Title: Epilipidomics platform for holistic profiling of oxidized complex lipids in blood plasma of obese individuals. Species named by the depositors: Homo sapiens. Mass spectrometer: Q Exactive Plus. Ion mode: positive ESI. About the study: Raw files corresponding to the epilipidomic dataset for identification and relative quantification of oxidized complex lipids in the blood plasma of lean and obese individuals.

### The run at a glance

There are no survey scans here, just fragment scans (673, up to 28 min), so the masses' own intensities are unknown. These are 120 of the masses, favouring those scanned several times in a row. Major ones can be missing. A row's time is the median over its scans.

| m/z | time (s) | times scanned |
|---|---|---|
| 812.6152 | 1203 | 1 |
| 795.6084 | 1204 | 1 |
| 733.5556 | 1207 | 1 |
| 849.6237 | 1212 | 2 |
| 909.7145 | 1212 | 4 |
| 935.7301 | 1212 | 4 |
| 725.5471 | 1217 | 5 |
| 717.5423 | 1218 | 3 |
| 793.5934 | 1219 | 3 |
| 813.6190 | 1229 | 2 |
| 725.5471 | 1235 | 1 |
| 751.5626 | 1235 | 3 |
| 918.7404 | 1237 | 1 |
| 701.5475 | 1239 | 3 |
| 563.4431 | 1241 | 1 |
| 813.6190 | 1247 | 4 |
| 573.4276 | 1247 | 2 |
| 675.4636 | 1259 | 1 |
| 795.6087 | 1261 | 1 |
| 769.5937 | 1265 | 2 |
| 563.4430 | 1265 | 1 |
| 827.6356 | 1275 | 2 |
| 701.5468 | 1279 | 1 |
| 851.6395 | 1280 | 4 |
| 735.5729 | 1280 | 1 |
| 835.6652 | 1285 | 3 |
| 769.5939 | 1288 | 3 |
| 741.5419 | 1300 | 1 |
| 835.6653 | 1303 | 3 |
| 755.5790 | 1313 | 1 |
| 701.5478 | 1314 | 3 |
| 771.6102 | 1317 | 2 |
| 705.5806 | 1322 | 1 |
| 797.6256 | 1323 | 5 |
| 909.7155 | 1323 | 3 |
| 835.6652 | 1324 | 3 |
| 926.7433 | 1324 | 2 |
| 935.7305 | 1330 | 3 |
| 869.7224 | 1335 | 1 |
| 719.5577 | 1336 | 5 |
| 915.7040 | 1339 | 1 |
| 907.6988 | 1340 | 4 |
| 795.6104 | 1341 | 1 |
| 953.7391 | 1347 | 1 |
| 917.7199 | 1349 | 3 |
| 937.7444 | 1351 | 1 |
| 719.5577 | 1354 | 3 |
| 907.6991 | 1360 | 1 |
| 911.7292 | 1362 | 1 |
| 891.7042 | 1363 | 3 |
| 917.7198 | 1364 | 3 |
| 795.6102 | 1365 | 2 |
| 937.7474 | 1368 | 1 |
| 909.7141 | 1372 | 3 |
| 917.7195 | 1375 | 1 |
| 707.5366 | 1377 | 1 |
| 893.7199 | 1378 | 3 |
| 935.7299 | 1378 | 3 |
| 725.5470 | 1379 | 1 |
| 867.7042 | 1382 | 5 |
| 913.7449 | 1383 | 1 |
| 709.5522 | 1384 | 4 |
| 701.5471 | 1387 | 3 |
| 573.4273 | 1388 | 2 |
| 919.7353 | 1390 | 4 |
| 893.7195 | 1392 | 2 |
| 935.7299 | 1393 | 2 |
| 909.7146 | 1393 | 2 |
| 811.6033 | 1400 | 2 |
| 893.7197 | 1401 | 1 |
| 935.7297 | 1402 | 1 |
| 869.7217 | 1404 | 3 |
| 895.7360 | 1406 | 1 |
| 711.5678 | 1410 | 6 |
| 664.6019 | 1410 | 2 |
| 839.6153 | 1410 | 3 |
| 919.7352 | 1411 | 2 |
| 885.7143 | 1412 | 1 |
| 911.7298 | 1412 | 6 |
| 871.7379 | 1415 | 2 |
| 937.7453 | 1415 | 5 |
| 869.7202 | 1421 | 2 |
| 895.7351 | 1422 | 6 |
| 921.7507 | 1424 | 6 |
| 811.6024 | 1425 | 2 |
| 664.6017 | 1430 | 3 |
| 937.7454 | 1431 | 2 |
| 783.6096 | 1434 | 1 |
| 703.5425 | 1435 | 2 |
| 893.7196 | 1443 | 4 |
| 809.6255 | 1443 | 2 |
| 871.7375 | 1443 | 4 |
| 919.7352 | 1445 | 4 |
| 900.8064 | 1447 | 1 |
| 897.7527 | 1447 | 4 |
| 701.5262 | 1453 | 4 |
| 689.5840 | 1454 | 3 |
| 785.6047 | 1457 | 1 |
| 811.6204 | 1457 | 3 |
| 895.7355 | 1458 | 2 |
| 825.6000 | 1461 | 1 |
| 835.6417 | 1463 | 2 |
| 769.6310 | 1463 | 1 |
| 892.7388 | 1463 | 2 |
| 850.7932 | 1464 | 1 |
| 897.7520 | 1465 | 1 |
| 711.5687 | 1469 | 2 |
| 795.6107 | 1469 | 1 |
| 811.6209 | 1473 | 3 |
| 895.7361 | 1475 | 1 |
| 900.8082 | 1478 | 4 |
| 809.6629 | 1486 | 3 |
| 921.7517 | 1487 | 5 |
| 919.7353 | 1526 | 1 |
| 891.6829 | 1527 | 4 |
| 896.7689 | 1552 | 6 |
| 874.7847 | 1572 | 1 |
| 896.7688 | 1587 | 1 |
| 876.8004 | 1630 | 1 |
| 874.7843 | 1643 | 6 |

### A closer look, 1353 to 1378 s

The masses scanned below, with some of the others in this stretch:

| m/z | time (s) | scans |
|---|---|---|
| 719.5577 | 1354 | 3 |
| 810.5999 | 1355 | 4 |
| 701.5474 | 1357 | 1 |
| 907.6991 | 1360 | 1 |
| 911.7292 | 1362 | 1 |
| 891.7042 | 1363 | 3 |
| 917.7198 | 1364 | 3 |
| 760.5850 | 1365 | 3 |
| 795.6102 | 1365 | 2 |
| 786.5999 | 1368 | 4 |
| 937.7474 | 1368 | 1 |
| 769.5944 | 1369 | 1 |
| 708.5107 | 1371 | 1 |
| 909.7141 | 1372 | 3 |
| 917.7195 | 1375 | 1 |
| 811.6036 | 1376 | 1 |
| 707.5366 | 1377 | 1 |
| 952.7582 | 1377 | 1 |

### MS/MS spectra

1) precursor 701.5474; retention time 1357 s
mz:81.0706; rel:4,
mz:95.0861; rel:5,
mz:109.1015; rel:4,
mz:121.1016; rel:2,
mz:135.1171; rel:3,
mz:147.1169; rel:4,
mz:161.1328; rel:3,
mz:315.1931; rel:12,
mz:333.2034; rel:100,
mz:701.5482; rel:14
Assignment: Best ion formula, uncertain: C45H74NaO4+.

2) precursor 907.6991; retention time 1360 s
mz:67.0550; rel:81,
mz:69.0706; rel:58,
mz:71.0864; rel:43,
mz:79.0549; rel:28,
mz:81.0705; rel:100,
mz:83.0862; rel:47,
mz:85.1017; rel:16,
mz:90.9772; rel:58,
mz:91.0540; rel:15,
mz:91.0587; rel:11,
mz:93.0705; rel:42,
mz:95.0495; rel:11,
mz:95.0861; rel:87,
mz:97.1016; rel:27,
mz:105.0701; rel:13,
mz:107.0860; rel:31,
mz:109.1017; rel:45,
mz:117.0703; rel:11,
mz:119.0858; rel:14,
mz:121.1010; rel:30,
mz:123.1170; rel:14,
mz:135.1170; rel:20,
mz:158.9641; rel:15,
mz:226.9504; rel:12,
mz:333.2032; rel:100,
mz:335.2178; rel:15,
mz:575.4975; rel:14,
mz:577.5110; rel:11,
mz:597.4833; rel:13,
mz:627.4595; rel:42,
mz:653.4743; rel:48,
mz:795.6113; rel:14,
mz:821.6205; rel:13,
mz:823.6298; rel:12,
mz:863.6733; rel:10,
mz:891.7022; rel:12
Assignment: Best ion formula, uncertain: C55H96NaO8+.
Peaks: 119.0858 = C9H11+; 117.0703 = C9H9+; 109.1017 = C8H13+; 107.0860 = C8H11+; 105.0701 = C8H9+; 97.1016 = C7H13+; 95.0861 = C7H11+; 95.0495 = C6H7O+; 93.0705 = C7H9+; 91.0540 = C7H7+; 85.1017 = C6H13+; 83.0862 = C6H11+; 81.0705 = C6H9+; 79.0549 = C6H7+; 71.0864 = C5H11+; 69.0706 = C5H9+; 67.0550 = C5H7+

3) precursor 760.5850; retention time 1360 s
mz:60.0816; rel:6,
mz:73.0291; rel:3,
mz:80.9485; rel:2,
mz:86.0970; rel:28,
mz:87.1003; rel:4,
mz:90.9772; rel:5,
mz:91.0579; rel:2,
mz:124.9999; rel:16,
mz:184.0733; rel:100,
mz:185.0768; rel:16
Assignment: phosphatidylcholine; PC 34:1; C42H82NO8P; [M+H]+.
Peaks: 86.0970 = C5H12N+; 60.0816 = C3H10N+

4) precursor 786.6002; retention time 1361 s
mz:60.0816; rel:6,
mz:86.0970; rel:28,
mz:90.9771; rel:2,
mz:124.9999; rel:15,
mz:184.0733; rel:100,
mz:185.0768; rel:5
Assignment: Lipid: PC 36:2 (C44H84NO8P, [M+H]+). Only the total of carbons and double bonds is known.
Peaks: 86.0970 = C5H12N+; 60.0816 = C3H10N+

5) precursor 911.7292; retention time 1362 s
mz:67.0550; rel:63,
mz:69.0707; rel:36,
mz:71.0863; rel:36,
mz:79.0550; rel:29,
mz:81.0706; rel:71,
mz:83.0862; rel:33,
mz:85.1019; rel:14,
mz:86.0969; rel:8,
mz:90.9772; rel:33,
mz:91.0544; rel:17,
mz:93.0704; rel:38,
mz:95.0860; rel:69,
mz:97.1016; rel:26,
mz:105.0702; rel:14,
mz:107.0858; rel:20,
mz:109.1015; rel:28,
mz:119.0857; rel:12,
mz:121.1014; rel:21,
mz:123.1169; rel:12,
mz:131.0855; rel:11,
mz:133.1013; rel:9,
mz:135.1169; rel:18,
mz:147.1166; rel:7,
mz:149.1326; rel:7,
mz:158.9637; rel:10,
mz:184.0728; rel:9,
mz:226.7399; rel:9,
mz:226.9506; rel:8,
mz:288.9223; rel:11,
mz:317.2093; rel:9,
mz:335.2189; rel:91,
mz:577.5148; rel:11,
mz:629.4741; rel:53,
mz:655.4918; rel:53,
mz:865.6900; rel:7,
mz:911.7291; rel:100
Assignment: By mass alone: 119.0857 C9H11+, 109.1015 C8H13+, 107.0858 C8H11+, 105.0702 C8H9+, 97.1016 C7H13+, 95.0860 C7H11+, 93.0704 C7H9+, 91.0544 C7H7+, 86.0969 C5H12N+, 85.1019 C6H13+, 83.0862 C6H11+, 81.0706 C6H9+, 79.0550 C6H7+, 71.0863 C5H11+, 69.0707 C5H9+. Formula: undetermined. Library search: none.

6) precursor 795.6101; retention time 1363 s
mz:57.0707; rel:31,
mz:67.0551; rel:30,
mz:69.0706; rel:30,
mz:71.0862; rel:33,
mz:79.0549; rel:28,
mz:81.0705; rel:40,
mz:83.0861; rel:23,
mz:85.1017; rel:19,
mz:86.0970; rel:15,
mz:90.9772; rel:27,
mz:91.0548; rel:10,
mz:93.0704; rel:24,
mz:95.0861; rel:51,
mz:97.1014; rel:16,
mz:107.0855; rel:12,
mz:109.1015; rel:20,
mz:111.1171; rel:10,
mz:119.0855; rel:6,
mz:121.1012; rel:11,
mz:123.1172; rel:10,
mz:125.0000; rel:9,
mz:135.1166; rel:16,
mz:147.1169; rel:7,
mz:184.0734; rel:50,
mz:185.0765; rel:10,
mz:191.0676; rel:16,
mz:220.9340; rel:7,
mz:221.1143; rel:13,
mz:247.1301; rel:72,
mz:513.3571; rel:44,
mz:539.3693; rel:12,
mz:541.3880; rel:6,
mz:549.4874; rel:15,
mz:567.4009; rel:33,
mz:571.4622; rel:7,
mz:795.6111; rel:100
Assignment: By mass alone: 111.1171 C8H15+, 109.1015 C8H13+, 107.0855 C8H11+, 97.1014 C7H13+, 95.0861 C7H11+, 93.0704 C7H9+, 91.0548 C7H7+, 86.0970 C5H12N+, 85.1017 C6H13+, 83.0861 C6H11+, 81.0705 C6H9+, 79.0549 C6H7+, 71.0862 C5H11+, 69.0706 C5H9+. Formula: undetermined. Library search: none.

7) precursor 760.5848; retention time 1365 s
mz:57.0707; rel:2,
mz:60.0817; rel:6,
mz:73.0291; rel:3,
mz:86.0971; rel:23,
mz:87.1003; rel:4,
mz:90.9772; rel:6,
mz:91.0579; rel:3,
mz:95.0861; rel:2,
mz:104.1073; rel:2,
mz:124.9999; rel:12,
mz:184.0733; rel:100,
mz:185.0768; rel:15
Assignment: [M+H]+ of PC 34:1, C42H82NO8P (rule-based lipid annotation).
Peaks: 86.0971 = C5H12N+; 60.0817 = C3H10N+

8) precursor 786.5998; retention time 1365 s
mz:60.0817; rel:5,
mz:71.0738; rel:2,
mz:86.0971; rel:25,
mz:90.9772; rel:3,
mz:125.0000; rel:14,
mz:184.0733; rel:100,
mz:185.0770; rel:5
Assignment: PC 36:2, C44H84NO8P, [M+H]+; phosphatidylcholine by its class-specific fragments.
Peaks: 86.0971 = C5H12N+; 60.0817 = C3H10N+

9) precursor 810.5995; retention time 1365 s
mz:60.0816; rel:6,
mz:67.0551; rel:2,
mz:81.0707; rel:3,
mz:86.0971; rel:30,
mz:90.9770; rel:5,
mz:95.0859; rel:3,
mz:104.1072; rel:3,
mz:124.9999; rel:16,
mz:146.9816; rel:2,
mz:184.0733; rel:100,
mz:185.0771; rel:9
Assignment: Likely formula C46H84NO8P ([M+H]+, ion C46H85NO8P+). (p = 0.93). Likely class: Glycerophospholipids.
Peaks: 86.0971 = C5H12N+; 60.0816 = C3H10N+

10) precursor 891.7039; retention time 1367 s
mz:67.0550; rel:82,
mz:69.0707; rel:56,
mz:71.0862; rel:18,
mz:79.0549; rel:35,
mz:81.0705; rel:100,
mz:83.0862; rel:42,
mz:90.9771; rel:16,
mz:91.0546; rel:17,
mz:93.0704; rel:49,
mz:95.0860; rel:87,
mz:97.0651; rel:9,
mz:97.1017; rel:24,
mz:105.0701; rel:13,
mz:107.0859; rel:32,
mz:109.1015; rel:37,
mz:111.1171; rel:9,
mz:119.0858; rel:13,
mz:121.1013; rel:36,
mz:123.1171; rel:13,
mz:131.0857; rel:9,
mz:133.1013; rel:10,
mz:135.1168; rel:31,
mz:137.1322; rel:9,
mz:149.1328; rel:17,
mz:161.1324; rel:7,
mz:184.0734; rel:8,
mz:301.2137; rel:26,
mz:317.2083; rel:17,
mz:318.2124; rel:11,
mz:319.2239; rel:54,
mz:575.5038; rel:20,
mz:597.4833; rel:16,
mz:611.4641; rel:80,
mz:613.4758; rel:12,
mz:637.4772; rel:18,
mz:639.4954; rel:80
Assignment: Best ion formula, uncertain: C55H96NaO7+.
Peaks: 575.5038 = C35H68NaO4+; 161.1324 = C12H17+; 137.1322 = C10H17+; 131.0857 = C10H11+; 119.0858 = C9H11+; 111.1171 = C8H15+; 109.1015 = C8H13+; 107.0859 = C8H11+; 105.0701 = C8H9+; 97.1017 = C7H13+; 97.0651 = C6H9O+; 95.0860 = C7H11+; 93.0704 = C7H9+; 91.0546 = C7H7+; 83.0862 = C6H11+; 81.0705 = C6H9+; 79.0549 = C6H7+; 71.0862 = C5H11+; 69.0707 = C5H9+; 67.0550 = C5H7+

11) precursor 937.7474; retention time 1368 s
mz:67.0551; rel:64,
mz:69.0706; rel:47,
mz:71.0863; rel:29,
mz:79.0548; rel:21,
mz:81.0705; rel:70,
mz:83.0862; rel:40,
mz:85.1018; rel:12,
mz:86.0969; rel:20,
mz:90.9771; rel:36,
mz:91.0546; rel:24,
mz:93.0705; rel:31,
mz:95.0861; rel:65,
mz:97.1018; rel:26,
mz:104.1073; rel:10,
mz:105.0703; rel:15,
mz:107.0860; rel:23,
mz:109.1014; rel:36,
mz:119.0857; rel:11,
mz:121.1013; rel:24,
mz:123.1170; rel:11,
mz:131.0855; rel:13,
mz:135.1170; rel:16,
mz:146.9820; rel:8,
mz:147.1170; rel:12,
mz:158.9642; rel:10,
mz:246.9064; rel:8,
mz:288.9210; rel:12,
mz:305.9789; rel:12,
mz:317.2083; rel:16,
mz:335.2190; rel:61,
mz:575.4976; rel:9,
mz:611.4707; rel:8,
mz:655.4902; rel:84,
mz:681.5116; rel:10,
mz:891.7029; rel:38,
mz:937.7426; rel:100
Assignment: By mass alone: 119.0857 C9H11+, 109.1014 C8H13+, 107.0860 C8H11+, 105.0703 C8H9+, 104.1073 C5H14NO+, 97.1018 C7H13+, 95.0861 C7H11+, 93.0705 C7H9+, 91.0546 C7H7+, 86.0969 C5H12N+, 85.1018 C6H13+, 83.0862 C6H11+, 81.0705 C6H9+, 79.0548 C6H7+, 69.0706 C5H9+. Formula: undetermined. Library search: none.

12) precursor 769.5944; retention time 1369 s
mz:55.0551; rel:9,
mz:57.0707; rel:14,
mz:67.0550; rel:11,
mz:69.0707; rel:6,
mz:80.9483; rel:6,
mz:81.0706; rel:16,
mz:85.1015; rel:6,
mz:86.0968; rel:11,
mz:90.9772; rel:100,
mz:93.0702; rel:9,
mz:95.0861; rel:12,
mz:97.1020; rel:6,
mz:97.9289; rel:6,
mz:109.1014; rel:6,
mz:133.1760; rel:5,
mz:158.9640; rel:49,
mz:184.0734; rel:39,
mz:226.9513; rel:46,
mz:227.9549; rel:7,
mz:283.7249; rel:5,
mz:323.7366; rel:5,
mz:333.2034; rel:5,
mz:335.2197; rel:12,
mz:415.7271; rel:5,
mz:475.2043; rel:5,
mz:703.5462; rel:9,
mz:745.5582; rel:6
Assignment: By mass alone: 109.1014 C8H13+, 97.1020 C7H13+, 95.0861 C7H11+, 93.0702 C7H9+, 86.0968 C5H12N+, 85.1015 C6H13+, 81.0706 C6H9+, 67.0550 C5H7+. Formula: undetermined. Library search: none.

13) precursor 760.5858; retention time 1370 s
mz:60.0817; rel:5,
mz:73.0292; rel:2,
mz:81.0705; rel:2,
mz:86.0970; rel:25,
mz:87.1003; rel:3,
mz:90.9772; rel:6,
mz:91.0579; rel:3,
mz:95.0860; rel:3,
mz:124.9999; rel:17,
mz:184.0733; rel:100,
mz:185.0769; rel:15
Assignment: Level 3: PC 34:1 | C42H82NO8P | [M+H]+. Sum composition; the individual chains are not resolved.
Peaks: 86.0970 = C5H12N+; 60.0817 = C3H10N+

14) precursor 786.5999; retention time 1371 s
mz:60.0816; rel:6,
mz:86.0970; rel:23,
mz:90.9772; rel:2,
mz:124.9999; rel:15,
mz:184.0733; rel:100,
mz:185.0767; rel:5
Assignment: Level 3: PC 36:2 | C44H84NO8P | [M+H]+.
Peaks: 86.0970 = C5H12N+; 60.0816 = C3H10N+

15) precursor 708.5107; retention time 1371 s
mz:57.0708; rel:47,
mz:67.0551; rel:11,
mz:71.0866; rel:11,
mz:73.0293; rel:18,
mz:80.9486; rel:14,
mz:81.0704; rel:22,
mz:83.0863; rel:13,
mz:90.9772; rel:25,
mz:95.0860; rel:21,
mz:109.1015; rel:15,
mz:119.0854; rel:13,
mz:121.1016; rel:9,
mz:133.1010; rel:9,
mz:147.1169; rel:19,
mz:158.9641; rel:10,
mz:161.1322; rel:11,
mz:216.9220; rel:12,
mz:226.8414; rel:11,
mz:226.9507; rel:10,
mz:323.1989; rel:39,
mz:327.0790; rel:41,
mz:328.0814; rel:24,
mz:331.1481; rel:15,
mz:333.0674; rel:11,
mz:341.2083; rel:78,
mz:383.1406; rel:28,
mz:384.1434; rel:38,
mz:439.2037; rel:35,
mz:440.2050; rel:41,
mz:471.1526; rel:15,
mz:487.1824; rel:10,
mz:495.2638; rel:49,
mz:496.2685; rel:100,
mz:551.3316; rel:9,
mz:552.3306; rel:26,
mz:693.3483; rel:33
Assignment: By mass alone: 109.1015 C8H13+, 95.0860 C7H11+, 83.0863 C6H11+, 81.0704 C6H9+. Formula: undetermined. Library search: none.

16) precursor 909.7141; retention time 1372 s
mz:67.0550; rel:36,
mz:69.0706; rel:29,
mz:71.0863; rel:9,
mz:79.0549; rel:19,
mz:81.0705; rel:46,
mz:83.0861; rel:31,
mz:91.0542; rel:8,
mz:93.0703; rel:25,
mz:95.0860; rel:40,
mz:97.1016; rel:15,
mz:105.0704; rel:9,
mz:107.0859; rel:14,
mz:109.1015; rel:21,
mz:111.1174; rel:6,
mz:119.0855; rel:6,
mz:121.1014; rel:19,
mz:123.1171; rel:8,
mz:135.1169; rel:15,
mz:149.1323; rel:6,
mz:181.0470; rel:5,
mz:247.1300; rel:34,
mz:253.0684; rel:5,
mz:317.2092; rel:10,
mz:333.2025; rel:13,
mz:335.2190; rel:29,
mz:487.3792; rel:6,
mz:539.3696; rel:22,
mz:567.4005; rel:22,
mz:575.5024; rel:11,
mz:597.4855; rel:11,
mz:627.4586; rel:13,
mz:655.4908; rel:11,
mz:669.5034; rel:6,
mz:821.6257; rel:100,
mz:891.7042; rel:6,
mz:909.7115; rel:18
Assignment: Best ion formula, uncertain: C55H98NaO8+. (p = 0.80).
Peaks: 909.7115 = C55H98NaO8+ (precursor); 575.5024 = C35H68NaO4+; 317.2092 = C18H30NaO3+; 253.0684 = C10H14NaO6+; 181.0470 = C7H10NaO4+; 119.0855 = C9H11+; 111.1174 = C8H15+; 109.1015 = C8H13+; 107.0859 = C8H11+; 105.0704 = C8H9+; 97.1016 = C7H13+; 95.0860 = C7H11+; 93.0703 = C7H9+; 91.0542 = C7H7+; 83.0861 = C6H11+; 81.0705 = C6H9+; 79.0549 = C6H7+; 71.0863 = C5H11+; 69.0706 = C5H9+; 67.0550 = C5H7+

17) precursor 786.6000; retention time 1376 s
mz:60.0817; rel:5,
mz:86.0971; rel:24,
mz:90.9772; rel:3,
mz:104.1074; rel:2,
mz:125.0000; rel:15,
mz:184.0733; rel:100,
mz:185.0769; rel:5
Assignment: Lipid: PC 36:2 (C44H84NO8P, [M+H]+).
Peaks: 86.0971 = C5H12N+; 60.0817 = C3H10N+

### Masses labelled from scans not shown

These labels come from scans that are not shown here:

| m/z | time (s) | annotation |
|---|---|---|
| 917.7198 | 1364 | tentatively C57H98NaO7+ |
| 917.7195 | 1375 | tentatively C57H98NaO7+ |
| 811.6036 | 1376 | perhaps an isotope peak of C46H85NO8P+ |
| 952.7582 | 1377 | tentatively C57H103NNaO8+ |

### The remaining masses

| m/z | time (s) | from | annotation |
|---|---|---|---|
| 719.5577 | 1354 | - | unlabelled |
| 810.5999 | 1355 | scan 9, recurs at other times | probably C46H84NO8P [M+H]+ (perhaps background, or a peak's tail) |
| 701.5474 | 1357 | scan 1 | tentatively C45H74NaO4+ |
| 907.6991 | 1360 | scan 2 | tentatively C55H96NaO8+ |
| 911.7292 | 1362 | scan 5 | unlabelled |
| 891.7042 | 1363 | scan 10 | tentatively C55H96NaO7+ |
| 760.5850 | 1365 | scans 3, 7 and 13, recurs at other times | PC 34:1, C42H82NO8P [M+H]+ (perhaps background, or a peak's tail) |
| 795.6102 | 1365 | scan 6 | unlabelled |
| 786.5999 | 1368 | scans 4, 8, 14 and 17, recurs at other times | PC 36:2, C44H84NO8P [M+H]+ (perhaps background, or a peak's tail) |
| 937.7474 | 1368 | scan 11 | unlabelled |
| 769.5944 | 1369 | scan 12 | unlabelled |
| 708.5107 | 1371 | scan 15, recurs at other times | unlabelled (perhaps background, or a peak's tail) |
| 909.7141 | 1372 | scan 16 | tentatively C55H98NaO8+ |
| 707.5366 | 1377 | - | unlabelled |